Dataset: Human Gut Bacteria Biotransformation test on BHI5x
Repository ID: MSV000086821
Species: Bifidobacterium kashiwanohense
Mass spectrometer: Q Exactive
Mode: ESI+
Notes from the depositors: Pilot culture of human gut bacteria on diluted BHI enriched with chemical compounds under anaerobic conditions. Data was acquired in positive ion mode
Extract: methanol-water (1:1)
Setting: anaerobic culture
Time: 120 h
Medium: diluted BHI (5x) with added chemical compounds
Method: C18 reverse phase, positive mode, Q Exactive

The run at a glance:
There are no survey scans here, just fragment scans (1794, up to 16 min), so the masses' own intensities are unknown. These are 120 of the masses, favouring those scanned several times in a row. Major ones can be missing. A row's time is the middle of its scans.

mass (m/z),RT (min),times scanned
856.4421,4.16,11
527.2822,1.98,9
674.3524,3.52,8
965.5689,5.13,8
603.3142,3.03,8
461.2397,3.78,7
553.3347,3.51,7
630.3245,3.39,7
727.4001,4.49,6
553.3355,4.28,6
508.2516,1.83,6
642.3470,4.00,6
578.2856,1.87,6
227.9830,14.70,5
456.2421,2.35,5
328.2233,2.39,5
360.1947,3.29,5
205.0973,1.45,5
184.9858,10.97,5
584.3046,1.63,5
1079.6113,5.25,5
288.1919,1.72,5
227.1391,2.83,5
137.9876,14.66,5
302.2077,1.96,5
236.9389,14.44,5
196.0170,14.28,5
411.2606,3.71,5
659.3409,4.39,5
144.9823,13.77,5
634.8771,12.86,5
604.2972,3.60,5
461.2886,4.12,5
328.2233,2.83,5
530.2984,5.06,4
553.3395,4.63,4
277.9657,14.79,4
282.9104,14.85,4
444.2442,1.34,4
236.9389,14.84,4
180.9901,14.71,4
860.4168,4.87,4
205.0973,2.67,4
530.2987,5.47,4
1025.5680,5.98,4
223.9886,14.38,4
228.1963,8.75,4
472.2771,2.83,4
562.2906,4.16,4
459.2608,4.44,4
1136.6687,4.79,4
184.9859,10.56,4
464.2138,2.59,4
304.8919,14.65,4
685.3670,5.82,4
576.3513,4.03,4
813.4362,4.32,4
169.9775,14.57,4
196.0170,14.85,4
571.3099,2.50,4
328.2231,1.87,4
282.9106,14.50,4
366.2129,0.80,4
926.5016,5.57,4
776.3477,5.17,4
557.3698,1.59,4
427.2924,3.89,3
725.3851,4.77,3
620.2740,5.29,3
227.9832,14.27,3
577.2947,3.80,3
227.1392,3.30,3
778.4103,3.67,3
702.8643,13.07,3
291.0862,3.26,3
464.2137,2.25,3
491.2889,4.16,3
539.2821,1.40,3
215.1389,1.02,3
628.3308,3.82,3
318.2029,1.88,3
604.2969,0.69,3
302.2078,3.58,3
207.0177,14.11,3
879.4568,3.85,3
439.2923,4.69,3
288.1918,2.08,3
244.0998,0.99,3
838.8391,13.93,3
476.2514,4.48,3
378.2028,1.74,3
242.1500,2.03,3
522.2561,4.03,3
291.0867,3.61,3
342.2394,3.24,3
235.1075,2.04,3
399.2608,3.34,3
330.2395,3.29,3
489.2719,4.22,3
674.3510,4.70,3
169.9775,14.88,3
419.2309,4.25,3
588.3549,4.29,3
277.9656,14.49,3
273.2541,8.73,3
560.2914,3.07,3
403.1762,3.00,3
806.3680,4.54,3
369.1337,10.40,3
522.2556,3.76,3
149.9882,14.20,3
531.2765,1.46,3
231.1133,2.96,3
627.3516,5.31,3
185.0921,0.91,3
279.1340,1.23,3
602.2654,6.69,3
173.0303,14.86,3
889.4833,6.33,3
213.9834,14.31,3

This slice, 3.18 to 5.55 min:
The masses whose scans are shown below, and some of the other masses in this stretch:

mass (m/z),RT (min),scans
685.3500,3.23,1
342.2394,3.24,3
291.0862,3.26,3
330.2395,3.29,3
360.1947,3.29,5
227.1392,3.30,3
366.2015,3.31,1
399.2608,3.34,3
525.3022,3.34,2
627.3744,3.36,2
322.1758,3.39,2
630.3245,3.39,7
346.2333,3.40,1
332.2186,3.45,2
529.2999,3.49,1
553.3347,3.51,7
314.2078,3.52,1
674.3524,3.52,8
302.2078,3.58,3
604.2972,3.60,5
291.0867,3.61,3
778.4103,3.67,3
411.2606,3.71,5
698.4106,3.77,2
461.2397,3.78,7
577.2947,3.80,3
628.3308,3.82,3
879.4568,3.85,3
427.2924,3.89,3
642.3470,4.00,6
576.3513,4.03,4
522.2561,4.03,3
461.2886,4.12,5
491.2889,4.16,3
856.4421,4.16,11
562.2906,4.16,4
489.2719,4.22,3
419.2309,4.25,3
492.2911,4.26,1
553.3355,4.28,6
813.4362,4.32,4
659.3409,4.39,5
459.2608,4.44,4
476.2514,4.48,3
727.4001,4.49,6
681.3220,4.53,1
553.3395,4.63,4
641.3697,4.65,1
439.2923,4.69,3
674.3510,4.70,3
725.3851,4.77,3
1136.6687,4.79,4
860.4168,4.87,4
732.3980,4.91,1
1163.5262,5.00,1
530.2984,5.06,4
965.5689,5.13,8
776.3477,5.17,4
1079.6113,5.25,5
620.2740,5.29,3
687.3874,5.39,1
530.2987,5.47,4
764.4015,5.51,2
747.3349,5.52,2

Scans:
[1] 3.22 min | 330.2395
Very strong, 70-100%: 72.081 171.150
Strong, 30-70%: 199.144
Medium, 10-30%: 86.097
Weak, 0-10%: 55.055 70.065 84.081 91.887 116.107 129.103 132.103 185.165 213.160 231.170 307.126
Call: C16H32N3O4+; most likely C16H31N3O4 as [M+H]+. No structure assigned.
Possible structures for C16H31N3O4 [M+H]+ (probability):
- Val-Val-Leu, CC(C)CC(NC(=O)C(NC(=O)C(N)C(C)C)C(C)C)C(=O)O (29%)
- Val-Val-Ile, CCC(C)C(NC(=O)C(NC(=O)C(N)C(C)C)C(C)C)C(=O)O (18%)
- none of these (53%)
Peaks:
- m/z 231.170 C11H23N2O3+ (C5H9NO lost)
- m/z 199.144 C10H19N2O2+
- m/z 185.165 C10H21N2O+
- m/z 171.150 C9H19N2O+
- m/z 132.103 C6H14NO2+
- m/z 129.103 C6H13N2O+
- m/z 116.107 C6H14NO+
- m/z 86.097 C5H12N+
- m/z 84.081 C5H10N+
- m/z 72.081 C4H10N+
- m/z 70.065 C4H8N+

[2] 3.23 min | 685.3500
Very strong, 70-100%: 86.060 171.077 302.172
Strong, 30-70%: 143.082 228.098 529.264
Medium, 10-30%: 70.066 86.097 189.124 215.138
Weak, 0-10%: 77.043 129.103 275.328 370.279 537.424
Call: Low-mass fragments fit 171.077 C7H11N2O3+, 143.082 C6H11N2O2+, 129.103 C6H13N2O+, 86.097 C5H12N+, 86.060 C4H8NO+, 70.066 C4H8N+. Often a marker: 70.066 (proline immonium); isomers are possible. Formula: undetermined. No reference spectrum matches.

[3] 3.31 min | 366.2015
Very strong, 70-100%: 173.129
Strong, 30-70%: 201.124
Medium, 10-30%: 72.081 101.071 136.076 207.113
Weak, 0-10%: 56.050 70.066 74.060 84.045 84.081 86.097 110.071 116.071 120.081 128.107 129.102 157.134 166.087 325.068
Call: [M+H]+ of C18H27N3O5; a weak lead is Thr-Val-Phe, CC(C)C(NC(=O)C(N)C(C)O)C(=O)NC(Cc1ccccc1)C(=O)O or something close to it. Class: Polypeptides.
Peaks:
- m/z 207.113 C11H15N2O2+
- m/z 201.124 C9H17N2O3+
- m/z 173.129 C8H17N2O2+
- m/z 166.087 C9H12NO2+
- m/z 136.076 C8H10NO+
- m/z 129.102 C6H13N2O+
- m/z 128.107 C7H14NO+
- m/z 120.081 C8H10N+
- m/z 116.071 C5H10NO2+
- m/z 101.071 C4H9N2O+
- m/z 86.097 C5H12N+
- m/z 74.060 C3H8NO+
- m/z 72.081 C4H10N+
- m/z 70.066 C4H8N+

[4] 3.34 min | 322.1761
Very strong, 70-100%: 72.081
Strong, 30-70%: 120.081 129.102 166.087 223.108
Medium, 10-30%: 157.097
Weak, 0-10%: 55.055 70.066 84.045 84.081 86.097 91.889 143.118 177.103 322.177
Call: [M+H]+ of C16H23N3O4; a weak lead is Val-Gly-Phe, CC(C)C(N)C(=O)NCC(=O)NC(Cc1ccccc1)C(=O)O or something close to it. Class: Polypeptides.
Peaks:
- m/z 322.177 C16H24N3O4+ (precursor)
- m/z 223.108 C11H15N2O3+ (C5H9NO lost)
- m/z 177.103 C10H13N2O+
- m/z 166.087 C9H12NO2+
- m/z 157.097 C7H13N2O2+
- m/z 129.102 C6H13N2O+
- m/z 120.081 C8H10N+
- m/z 86.097 C5H12N+
- m/z 72.081 C4H10N+
- m/z 70.066 C4H8N+
- m/z 55.055 C4H7+

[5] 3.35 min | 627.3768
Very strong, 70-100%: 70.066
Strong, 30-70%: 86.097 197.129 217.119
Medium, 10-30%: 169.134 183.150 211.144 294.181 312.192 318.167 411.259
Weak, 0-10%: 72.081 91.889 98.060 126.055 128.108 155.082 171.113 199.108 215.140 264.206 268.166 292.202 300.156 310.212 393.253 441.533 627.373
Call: Low-mass fragments fit 169.134 C9H17N2O+, 86.097 C5H12N+, 72.081 C4H10N+, 70.066 C4H8N+. Often a marker: 86.097 (leucine or isoleucine immonium), 70.066 (proline immonium); isomers are possible. Formula: undetermined. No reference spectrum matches.

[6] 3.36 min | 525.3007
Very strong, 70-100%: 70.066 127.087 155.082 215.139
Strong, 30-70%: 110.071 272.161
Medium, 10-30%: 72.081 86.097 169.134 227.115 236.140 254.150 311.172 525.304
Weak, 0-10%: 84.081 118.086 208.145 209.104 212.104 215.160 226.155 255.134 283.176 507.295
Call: Low-mass fragments fit 169.134 C9H17N2O+, 155.082 C7H11N2O2+, 127.087 C6H11N2O+, 110.071 C5H8N3+, 86.097 C5H12N+, 72.081 C4H10N+, 70.066 C4H8N+. Often a marker: 110.071 (histidine immonium), 70.066 (proline immonium); isomers are possible. Formula: undetermined. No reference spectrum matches.

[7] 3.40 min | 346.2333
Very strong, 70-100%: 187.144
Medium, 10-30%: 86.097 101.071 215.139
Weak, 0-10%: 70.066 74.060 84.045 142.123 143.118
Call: C16H32N3O5+; most likely C16H31N3O5 as [M+H]+. No structure assigned. Class: Polypeptides.
Possible structures for C16H31N3O5 [M+H]+ (probability):
- Thr-Ile-Ile, CCC(C)C(NC(=O)C(NC(=O)C(N)C(C)O)C(C)CC)C(=O)O (13%)
- Thr-Ile-Leu, CCC(C)C(NC(=O)C(N)C(C)O)C(=O)NC(CC(C)C)C(=O)O (7%)
- Thr-Leu-Ile, CCC(C)C(NC(=O)C(CC(C)C)NC(=O)C(N)C(C)O)C(=O)O (5%)
- none of these (75%)
Peaks:
- m/z 215.139 C10H19N2O3+
- m/z 187.144 C9H19N2O2+
- m/z 143.118 C7H15N2O+
- m/z 142.123 C8H16NO+
- m/z 101.071 C4H9N2O+
- m/z 86.097 C5H12N+
- m/z 74.060 C3H8NO+

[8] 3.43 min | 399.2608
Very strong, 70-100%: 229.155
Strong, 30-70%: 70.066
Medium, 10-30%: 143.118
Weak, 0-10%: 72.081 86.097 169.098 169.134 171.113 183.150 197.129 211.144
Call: [M+H]+ of C19H34N4O5; a weak lead is CCC(C)C(NC(=O)C1CCCN1C(=O)C(NC(=O)C(C)N)C(C)C)C(=O)O or something close to it.
Possible structures for C19H34N4O5 [M+H]+ (probability):
- CCC(C)C(NC(=O)C1CCCN1C(=O)C(NC(=O)C(C)N)C(C)C)C(=O)O (36%)
- CC(C)CC(NC(=O)C1CCCN1C(=O)C(NC(=O)C(C)N)C(C)C)C(=O)O (in silico) (3%)
- none of these (61%)
Peaks:
- m/z 229.155 C11H21N2O3+
- m/z 183.150 C10H19N2O+
- m/z 143.118 C7H15N2O+
- m/z 86.097 C5H12N+
- m/z 72.081 C4H10N+
- m/z 70.066 C4H8N+

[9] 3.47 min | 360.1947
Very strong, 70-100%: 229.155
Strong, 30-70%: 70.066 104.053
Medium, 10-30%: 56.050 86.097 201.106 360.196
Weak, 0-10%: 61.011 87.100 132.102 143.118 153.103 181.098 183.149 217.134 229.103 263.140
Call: C16H30N3O4S+; most likely C16H29N3O4S as [M+H]+. No structure assigned. Class: Carboxylic acids and derivatives.
Possible structures for C16H29N3O4S [M+H]+ (probability):
- Met-Pro-Leu, CSCCC(N)C(=O)N1CCCC1C(=O)NC(CC(C)C)C(=O)O (20%)
- Met-Pro-Ile, CCC(C)C(NC(=O)C1CCCN1C(=O)C(N)CCSC)C(=O)O (17%)
- none of these (63%)
Peaks:
- m/z 360.196 C16H30N3O4S+ (precursor)
- m/z 229.155 C11H21N2O3+
- m/z 201.106 C9H17N2OS+
- m/z 181.098 C9H13N2O2+
- m/z 104.053 C4H10NS+
- m/z 86.097 C5H12N+
- m/z 70.066 C4H8N+
- m/z 56.050 C3H6N+

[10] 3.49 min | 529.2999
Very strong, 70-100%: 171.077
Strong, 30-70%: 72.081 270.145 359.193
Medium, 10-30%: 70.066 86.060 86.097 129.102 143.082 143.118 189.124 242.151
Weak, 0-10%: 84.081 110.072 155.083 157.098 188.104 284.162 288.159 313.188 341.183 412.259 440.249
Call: C23H41N6O8+; most likely C23H40N6O8 as [M+H]+. No structure assigned. Class: Carboxylic acids and derivatives.
Peaks:
- m/z 359.193 C15H27N4O6+
- m/z 341.183 C15H25N4O5+
- m/z 270.145 C12H20N3O4+
- m/z 242.151 C11H20N3O3+
- m/z 189.124 C8H17N2O3+
- m/z 188.104 C7H14N3O3+
- m/z 171.077 C7H11N2O3+
- m/z 157.098 C7H13N2O2+
- m/z 143.118 C7H15N2O+
- m/z 143.082 C6H11N2O2+
- m/z 129.102 C6H13N2O+
- m/z 110.072 C5H8N3+
- m/z 86.097 C5H12N+
- m/z 86.060 C4H8NO+
- m/z 72.081 C4H10N+
- m/z 70.066 C4H8N+

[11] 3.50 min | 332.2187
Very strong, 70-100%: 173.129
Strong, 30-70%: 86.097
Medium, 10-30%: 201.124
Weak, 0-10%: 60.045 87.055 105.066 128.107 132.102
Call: C15H30N3O5+; most likely C15H29N3O5 as [M+H]+. No structure assigned. Class: Carboxylic acids and derivatives.
Possible structures for C15H29N3O5 [M+H]+ (probability):
- Ser-Ile-Ile, CCC(C)C(NC(=O)C(NC(=O)C(N)CO)C(C)CC)C(=O)O (16%)
- Ser-Ile-Leu, CCC(C)C(NC(=O)C(N)CO)C(=O)NC(CC(C)C)C(=O)O (10%)
- Ser-Leu-Leu, CC(C)CC(NC(=O)C(CC(C)C)NC(=O)C(N)CO)C(=O)O (4%)
- Ser-Leu-Ile, CCC(C)C(NC(=O)C(CC(C)C)NC(=O)C(N)CO)C(=O)O (4%)
- none of these (66%)
Peaks:
- m/z 201.124 C9H17N2O3+
- m/z 173.129 C8H17N2O2+
- m/z 128.107 C7H14NO+
- m/z 87.055 C3H7N2O+
- m/z 86.097 C5H12N+
- m/z 60.045 C2H6NO+

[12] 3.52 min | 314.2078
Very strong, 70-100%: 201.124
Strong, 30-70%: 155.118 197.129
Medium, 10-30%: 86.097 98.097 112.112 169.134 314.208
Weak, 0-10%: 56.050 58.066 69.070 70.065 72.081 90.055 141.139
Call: C15H28N3O4+; most likely C15H27N3O4 as [M+H]+. No structure assigned. Class: Carboxylic acids and derivatives.
Peaks:
- m/z 314.208 C15H28N3O4+ (precursor)
- m/z 201.124 C9H17N2O3+
- m/z 197.129 C10H17N2O2+
- m/z 169.134 C9H17N2O+
- m/z 155.118 C8H15N2O+
- m/z 141.139 C8H17N2+
- m/z 112.112 C7H14N+
- m/z 98.097 C6H12N+
- m/z 86.097 C5H12N+
- m/z 72.081 C4H10N+
- m/z 69.070 C5H9+
- m/z 56.050 C3H6N+

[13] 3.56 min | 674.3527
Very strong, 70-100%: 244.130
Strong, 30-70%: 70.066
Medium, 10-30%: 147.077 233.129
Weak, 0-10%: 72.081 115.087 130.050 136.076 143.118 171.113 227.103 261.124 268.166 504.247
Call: [M+H]+ of C32H47N7O9; a weak lead is CC(N)C(=O)NC(C(=O)N1CCCC1C(=O)NC(Cc1ccc(O)cc1)C(=O)N1CCCC1C(=O)NC(CCC(N)=O)C(=O)O)C(C)C or something close to it. Class: Carboxylic acids and derivatives.
Possible structures for C32H47N7O9 [M+H]+ (probability):
- CC(N)C(=O)NC(C(=O)N1CCCC1C(=O)NC(Cc1ccc(O)cc1)C(=O)N1CCCC1C(=O)NC(CCC(N)=O)C(=O)O)C(C)C (47%)
- none of these (53%)
Peaks:
- m/z 261.124 C14H17N2O3+
- m/z 244.130 C10H18N3O4+
- m/z 233.129 C13H17N2O2+
- m/z 227.103 C10H15N2O4+
- m/z 147.077 C5H11N2O3+
- m/z 143.118 C7H15N2O+
- m/z 130.050 C5H8NO3+
- m/z 70.066 C4H8N+

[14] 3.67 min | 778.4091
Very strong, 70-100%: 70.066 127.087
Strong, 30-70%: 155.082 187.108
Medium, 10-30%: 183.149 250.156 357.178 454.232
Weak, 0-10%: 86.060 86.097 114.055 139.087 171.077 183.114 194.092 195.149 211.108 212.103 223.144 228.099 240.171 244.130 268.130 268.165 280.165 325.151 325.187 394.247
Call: C35H56N9O11+; most likely C35H55N9O11 as [M+H]+. No structure assigned. Class: Polypeptides.
Possible structures for C35H55N9O11 [M+H]+ (probability):
- CC(C)CC(NC(=O)C1CCCN1C(=O)CN)C(=O)NCC(=O)N1CCCC1C(=O)N1CC(O)CC1C(=O)NCC(=O)N1CCCC1C(=O)NC(C)C(=O)O (in silico) (11%)
- none of these (89%)
Peaks:
- m/z 454.232 C21H28N9O3+
- m/z 268.130 C12H18N3O4+
- m/z 250.156 C13H20N3O2+
- m/z 244.130 C10H18N3O4+
- m/z 212.103 C9H14N3O3+
- m/z 211.108 C10H15N2O3+
- m/z 195.149 C11H19N2O+
- m/z 187.108 C8H15N2O3+
- m/z 183.149 C10H19N2O+
- m/z 171.077 C7H11N2O3+
- m/z 155.082 C7H11N2O2+
- m/z 127.087 C6H11N2O+
- m/z 86.097 C5H12N+
- m/z 86.060 C4H8NO+
- m/z 70.066 C4H8N+

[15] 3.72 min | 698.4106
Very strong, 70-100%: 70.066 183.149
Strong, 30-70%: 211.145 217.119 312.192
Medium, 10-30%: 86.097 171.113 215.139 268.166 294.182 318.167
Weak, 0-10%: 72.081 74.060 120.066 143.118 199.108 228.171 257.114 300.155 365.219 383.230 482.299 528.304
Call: C32H56N7O10+; most likely C32H55N7O10 as [M+H]+. No structure assigned.
Peaks:
- m/z 528.304 C24H42N5O8+
- m/z 482.299 C23H40N5O6+
- m/z 383.230 C18H31N4O5+
- m/z 312.192 C15H26N3O4+
- m/z 294.182 C15H24N3O3+
- m/z 268.166 C13H22N3O3+
- m/z 217.119 C9H17N2O4+
- m/z 215.139 C10H19N2O3+
- m/z 211.145 C11H19N2O2+
- m/z 199.108 C9H15N2O3+
- m/z 183.149 C10H19N2O+
- m/z 171.113 C8H15N2O2+
- m/z 143.118 C7H15N2O+
- m/z 86.097 C5H12N+
- m/z 72.081 C4H10N+
- m/z 70.066 C4H8N+

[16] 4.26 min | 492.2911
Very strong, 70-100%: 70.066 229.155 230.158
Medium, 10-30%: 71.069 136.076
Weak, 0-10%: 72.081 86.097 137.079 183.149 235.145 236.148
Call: The ion is C25H39N4O6+. Class: Carboxylic acids and derivatives. The selected precursor is its M+1 isotope peak.

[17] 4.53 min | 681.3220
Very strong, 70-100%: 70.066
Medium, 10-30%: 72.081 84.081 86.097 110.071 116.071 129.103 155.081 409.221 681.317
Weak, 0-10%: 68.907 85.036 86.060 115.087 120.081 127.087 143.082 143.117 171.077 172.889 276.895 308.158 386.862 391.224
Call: [M+Na]+ of C32H46N6O9; a weak lead is CC(NC(=O)C(N)C(C)C)C(=O)N1CCCC1C(=O)NC(Cc1ccccc1)C(=O)N1CCCC1C(=O)NC(CCC(=O)O)C(=O)O or something close to it. Class: Carboxylic acids and derivatives. Another ion of the same compound would help confirm this.
Peaks:
- m/z 681.317 C32H46N6NaO9+ (precursor)
- m/z 171.077 C7H11N2O3+
- m/z 155.081 C7H11N2O2+
- m/z 143.082 C6H11N2O2+
- m/z 129.103 C6H13N2O+
- m/z 127.087 C6H11N2O+
- m/z 120.081 C8H10N+
- m/z 116.071 C5H10NO2+
- m/z 115.087 C5H11N2O+
- m/z 110.071 C5H8N3+
- m/z 86.097 C5H12N+
- m/z 86.060 C4H8NO+
- m/z 84.081 C5H10N+
- m/z 72.081 C4H10N+
- m/z 70.066 C4H8N+

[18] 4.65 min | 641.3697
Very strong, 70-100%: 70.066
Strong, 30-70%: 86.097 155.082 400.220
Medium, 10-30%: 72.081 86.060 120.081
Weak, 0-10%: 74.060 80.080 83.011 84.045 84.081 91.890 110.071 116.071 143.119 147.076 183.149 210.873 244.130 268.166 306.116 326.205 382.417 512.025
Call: Low-mass fragments fit 155.082 C7H11N2O2+, 147.076 C5H11N2O3+, 143.119 C7H15N2O+, 120.081 C8H10N+, 116.071 C5H10NO2+, 86.097 C5H12N+, 86.060 C4H8NO+, 84.045 C4H6NO+, 72.081 C4H10N+, 70.066 C4H8N+. Often a marker: 86.097 (leucine or isoleucine immonium), 70.066 (proline immonium); isomers are possible. Formula: undetermined. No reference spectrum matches.

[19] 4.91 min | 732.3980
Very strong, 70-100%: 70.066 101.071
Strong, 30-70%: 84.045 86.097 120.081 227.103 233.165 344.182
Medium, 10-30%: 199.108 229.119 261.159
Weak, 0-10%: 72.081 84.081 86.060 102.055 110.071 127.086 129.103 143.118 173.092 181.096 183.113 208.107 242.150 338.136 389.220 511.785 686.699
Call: Low-mass fragments fit 173.092 C7H13N2O3+, 129.103 C6H13N2O+, 120.081 C8H10N+, 110.071 C5H8N3+, 102.055 C4H8NO2+, 101.071 C4H9N2O+, 86.097 C5H12N+, 86.060 C4H8NO+, 84.081 C5H10N+, 84.045 C4H6NO+, 72.081 C4H10N+, 70.066 C4H8N+. Often a marker: 120.081 (phenylalanine immonium), 86.097 (leucine or isoleucine immonium), 84.045 (glutamate or glutamine fragment); isomers are possible. Formula: undetermined. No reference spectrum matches.

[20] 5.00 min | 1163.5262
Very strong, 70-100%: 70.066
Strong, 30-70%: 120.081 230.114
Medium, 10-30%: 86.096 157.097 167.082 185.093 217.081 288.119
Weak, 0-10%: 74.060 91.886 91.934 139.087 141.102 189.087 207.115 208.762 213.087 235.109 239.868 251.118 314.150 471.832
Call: Low-mass fragments fit 167.082 C8H11N2O2+, 157.097 C7H13N2O2+, 141.102 C7H13N2O+, 120.081 C8H10N+, 86.096 C5H12N+, 70.066 C4H8N+. Often a marker: 120.081 (phenylalanine immonium), 70.066 (proline immonium); isomers are possible. Formula: undetermined. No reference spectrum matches.

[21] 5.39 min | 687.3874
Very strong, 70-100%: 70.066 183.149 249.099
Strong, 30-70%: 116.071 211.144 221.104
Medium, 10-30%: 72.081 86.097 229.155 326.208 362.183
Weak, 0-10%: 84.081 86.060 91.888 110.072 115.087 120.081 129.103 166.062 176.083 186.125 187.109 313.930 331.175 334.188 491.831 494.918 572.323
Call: Low-mass fragments fit 120.081 C8H10N+, 116.071 C5H10NO2+, 110.072 C5H8N3+, 86.097 C5H12N+, 72.081 C4H10N+, 70.066 C4H8N+. Often a marker: 86.097 (leucine or isoleucine immonium), 70.066 (proline immonium); isomers are possible. Tentative formulas, best first: C38H51N6O6+ 0.10. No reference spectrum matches.

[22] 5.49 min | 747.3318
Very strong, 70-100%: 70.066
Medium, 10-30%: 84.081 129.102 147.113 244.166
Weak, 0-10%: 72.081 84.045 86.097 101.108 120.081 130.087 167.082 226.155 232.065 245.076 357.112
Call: Low-mass fragments fit 147.113 C6H15N2O2+, 129.102 C6H13N2O+, 84.081 C5H10N+, 70.066 C4H8N+. Often a marker: 70.066 (proline immonium); isomers are possible. Formula: undetermined. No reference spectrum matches.

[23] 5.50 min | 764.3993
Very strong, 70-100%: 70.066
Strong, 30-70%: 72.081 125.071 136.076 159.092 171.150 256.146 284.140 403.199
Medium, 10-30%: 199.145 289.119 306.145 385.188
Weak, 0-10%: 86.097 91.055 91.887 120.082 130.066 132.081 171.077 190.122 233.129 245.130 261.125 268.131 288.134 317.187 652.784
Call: Likely CC(C)C(N)C(=O)NC(C(=O)NC(Cc1ccc(O)cc1)C(=O)N1CCCC1C(=O)NC(Cc1c[nH]c2ccccc12)C(=O)NC(C(=O)O)C(C)O)C(C)C or a close isomer (C39H53N7O9, [M+H]+). Class: Polypeptides.
Peaks:
- m/z 403.199 C20H27N4O5+
- m/z 385.188 C20H25N4O4+
- m/z 306.145 C15H20N3O4+
- m/z 288.134 C15H18N3O3+
- m/z 284.140 C16H18N3O2+
- m/z 256.146 C15H18N3O+
- m/z 233.129 C13H17N2O2+
- m/z 199.145 C10H19N2O2+
- m/z 171.150 C9H19N2O+
- m/z 159.092 C10H11N2+
- m/z 136.076 C8H10NO+
- m/z 130.066 C9H8N+
- m/z 125.071 C6H9N2O+
- m/z 120.082 C8H10N+
- m/z 86.097 C5H12N+
- m/z 72.081 C4H10N+
- m/z 70.066 C4H8N+

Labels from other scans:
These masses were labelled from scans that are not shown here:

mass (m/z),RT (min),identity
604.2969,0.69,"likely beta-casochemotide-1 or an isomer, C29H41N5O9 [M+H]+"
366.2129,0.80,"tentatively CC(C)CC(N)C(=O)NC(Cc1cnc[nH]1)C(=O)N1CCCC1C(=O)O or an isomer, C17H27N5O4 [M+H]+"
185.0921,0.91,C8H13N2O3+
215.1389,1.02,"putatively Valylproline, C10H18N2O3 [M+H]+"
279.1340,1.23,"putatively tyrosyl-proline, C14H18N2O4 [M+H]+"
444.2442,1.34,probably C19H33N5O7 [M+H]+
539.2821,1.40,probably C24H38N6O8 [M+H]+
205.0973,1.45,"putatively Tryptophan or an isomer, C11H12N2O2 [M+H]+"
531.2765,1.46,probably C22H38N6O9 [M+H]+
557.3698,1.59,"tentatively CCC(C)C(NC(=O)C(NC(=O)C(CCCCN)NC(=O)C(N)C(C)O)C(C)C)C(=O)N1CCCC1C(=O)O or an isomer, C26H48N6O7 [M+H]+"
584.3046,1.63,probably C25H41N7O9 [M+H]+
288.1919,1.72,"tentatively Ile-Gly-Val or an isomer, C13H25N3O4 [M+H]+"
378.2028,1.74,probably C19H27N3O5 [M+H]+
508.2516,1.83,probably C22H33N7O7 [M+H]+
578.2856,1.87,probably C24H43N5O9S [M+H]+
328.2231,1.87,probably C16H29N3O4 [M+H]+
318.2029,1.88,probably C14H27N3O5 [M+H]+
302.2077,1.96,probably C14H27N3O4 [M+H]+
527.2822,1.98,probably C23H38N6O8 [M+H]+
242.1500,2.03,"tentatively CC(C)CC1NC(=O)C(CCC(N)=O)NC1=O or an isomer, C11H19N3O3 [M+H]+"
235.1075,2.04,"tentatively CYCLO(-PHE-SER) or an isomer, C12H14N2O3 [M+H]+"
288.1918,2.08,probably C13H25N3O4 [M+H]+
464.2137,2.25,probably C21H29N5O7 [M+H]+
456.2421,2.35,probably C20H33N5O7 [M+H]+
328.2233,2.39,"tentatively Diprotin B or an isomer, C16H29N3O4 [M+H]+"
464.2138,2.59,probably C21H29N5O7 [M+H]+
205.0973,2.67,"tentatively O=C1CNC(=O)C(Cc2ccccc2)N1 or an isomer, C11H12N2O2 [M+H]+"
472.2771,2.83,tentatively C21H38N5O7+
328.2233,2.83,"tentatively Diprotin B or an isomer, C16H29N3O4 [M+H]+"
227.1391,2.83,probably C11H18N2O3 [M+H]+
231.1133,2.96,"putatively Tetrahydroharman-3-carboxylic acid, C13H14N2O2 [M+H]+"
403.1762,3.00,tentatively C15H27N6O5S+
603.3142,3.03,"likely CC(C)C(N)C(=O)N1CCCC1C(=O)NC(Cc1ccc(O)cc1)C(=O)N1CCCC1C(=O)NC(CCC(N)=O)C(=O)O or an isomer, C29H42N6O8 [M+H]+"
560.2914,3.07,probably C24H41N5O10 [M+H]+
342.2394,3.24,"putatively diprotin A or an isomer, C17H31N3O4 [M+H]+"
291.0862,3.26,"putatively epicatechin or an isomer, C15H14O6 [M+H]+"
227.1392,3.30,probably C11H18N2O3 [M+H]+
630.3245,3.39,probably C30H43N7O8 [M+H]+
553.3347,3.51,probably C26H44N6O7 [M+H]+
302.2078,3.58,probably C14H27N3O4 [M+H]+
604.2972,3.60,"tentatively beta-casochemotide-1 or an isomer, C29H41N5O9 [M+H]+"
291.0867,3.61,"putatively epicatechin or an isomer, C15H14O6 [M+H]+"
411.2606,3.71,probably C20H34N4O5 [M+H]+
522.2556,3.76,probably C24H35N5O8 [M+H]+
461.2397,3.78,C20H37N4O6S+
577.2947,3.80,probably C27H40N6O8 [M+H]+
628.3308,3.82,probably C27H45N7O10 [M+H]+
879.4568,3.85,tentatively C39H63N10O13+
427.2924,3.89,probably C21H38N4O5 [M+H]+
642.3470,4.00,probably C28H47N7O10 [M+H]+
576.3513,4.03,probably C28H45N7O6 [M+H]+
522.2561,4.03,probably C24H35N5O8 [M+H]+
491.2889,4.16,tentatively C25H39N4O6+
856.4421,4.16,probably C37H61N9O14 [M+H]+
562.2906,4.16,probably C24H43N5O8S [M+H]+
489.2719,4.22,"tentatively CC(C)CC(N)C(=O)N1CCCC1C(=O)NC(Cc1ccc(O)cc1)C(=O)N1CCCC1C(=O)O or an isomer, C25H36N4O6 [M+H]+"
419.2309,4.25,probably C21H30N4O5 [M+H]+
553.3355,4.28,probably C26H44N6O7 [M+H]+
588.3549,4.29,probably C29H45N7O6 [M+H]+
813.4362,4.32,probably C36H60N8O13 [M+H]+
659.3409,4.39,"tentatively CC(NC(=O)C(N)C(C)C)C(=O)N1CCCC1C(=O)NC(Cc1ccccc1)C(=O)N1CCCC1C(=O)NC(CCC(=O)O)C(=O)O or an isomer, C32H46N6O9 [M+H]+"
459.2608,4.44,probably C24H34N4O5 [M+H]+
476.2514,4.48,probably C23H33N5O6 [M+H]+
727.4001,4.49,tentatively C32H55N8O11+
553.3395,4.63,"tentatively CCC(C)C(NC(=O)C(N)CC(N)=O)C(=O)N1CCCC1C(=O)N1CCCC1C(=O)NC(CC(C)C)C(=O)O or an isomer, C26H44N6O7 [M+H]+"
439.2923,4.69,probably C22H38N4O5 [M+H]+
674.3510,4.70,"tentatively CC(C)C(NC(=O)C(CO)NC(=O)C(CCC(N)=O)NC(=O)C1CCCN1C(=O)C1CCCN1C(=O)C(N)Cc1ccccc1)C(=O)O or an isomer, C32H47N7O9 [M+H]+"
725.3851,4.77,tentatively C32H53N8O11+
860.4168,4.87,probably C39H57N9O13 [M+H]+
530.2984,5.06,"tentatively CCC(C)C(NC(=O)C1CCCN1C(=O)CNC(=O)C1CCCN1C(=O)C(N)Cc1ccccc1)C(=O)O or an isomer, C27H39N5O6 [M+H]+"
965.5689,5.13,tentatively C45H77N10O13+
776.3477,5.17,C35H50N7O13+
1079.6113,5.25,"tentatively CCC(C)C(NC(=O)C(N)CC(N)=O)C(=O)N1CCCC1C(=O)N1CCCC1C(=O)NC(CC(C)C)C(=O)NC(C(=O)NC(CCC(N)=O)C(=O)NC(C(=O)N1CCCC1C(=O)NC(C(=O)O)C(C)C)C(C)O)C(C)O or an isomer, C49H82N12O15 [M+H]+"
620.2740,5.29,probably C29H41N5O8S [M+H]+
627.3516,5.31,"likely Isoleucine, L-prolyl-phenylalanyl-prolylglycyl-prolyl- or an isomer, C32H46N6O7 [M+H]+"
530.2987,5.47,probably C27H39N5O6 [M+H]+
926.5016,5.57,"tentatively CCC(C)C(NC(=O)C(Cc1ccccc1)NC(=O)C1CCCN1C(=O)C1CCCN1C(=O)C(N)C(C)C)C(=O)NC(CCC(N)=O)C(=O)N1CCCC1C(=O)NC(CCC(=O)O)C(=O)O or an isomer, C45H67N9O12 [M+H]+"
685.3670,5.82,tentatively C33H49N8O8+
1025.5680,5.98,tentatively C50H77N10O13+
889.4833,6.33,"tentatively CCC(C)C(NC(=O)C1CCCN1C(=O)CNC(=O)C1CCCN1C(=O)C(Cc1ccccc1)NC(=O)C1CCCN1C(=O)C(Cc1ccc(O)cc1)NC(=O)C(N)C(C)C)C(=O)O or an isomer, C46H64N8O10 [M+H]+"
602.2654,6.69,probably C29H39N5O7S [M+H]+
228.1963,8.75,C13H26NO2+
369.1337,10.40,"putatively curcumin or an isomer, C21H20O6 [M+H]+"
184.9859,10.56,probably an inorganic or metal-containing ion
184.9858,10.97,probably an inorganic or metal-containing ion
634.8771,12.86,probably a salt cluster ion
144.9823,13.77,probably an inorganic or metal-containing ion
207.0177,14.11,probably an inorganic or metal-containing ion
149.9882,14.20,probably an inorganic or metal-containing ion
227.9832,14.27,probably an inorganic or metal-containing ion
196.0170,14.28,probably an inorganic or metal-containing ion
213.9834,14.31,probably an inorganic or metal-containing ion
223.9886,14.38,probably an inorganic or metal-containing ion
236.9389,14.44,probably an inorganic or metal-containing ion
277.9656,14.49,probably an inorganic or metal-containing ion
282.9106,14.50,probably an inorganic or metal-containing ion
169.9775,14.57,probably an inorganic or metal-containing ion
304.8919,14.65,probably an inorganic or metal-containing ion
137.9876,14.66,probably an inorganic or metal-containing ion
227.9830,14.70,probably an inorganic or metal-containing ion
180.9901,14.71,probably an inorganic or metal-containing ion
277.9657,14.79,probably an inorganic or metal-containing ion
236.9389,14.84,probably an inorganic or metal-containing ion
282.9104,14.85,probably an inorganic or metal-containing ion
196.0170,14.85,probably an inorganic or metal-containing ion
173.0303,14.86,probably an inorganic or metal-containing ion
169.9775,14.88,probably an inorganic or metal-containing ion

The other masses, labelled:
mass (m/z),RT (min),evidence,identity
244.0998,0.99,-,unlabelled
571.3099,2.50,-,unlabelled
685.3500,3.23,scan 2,unlabelled
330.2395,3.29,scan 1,probably C16H31N3O4 [M+H]+
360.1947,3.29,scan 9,probably C16H29N3O4S [M+H]+
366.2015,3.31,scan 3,"tentatively Thr-Val-Phe or an isomer, C18H27N3O5 [M+H]+"
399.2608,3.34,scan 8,"tentatively CCC(C)C(NC(=O)C1CCCN1C(=O)C(NC(=O)C(C)N)C(C)C)C(=O)O or an isomer, C19H34N4O5 [M+H]+"
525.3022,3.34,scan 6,unlabelled
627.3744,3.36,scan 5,unlabelled
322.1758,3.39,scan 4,"tentatively Val-Gly-Phe or an isomer, C16H23N3O4 [M+H]+"
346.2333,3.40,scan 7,probably C16H31N3O5 [M+H]+
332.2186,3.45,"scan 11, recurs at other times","probably C15H29N3O5 [M+H]+ (perhaps background, or a peak's tail)"
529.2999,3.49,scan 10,probably C23H40N6O8 [M+H]+
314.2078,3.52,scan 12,probably C15H27N3O4 [M+H]+
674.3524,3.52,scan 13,"tentatively CC(N)C(=O)NC(C(=O)N1CCCC1C(=O)NC(Cc1ccc(O)cc1)C(=O)N1CCCC1C(=O)NC(CCC(N)=O)C(=O)O)C(C)C or an isomer, C32H47N7O9 [M+H]+"
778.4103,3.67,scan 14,probably C35H55N9O11 [M+H]+
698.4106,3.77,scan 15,probably C32H55N7O10 [M+H]+
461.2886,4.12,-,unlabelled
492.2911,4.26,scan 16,perhaps an isotope peak of C25H39N4O6+
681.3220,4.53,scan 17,"tentatively CC(NC(=O)C(N)C(C)C)C(=O)N1CCCC1C(=O)NC(Cc1ccccc1)C(=O)N1CCCC1C(=O)NC(CCC(=O)O)C(=O)O or an isomer, C32H46N6O9 [M+Na]+"
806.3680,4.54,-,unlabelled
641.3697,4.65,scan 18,unlabelled
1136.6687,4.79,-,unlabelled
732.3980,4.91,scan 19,unlabelled
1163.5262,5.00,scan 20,unlabelled
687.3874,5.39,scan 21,unlabelled
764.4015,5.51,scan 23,"likely CC(C)C(N)C(=O)NC(C(=O)NC(Cc1ccc(O)cc1)C(=O)N1CCCC1C(=O)NC(Cc1c[nH]c2ccccc12)C(=O)NC(C(=O)O)C(C)O)C(C)C or an isomer, C39H53N7O9 [M+H]+"
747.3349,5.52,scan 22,unlabelled
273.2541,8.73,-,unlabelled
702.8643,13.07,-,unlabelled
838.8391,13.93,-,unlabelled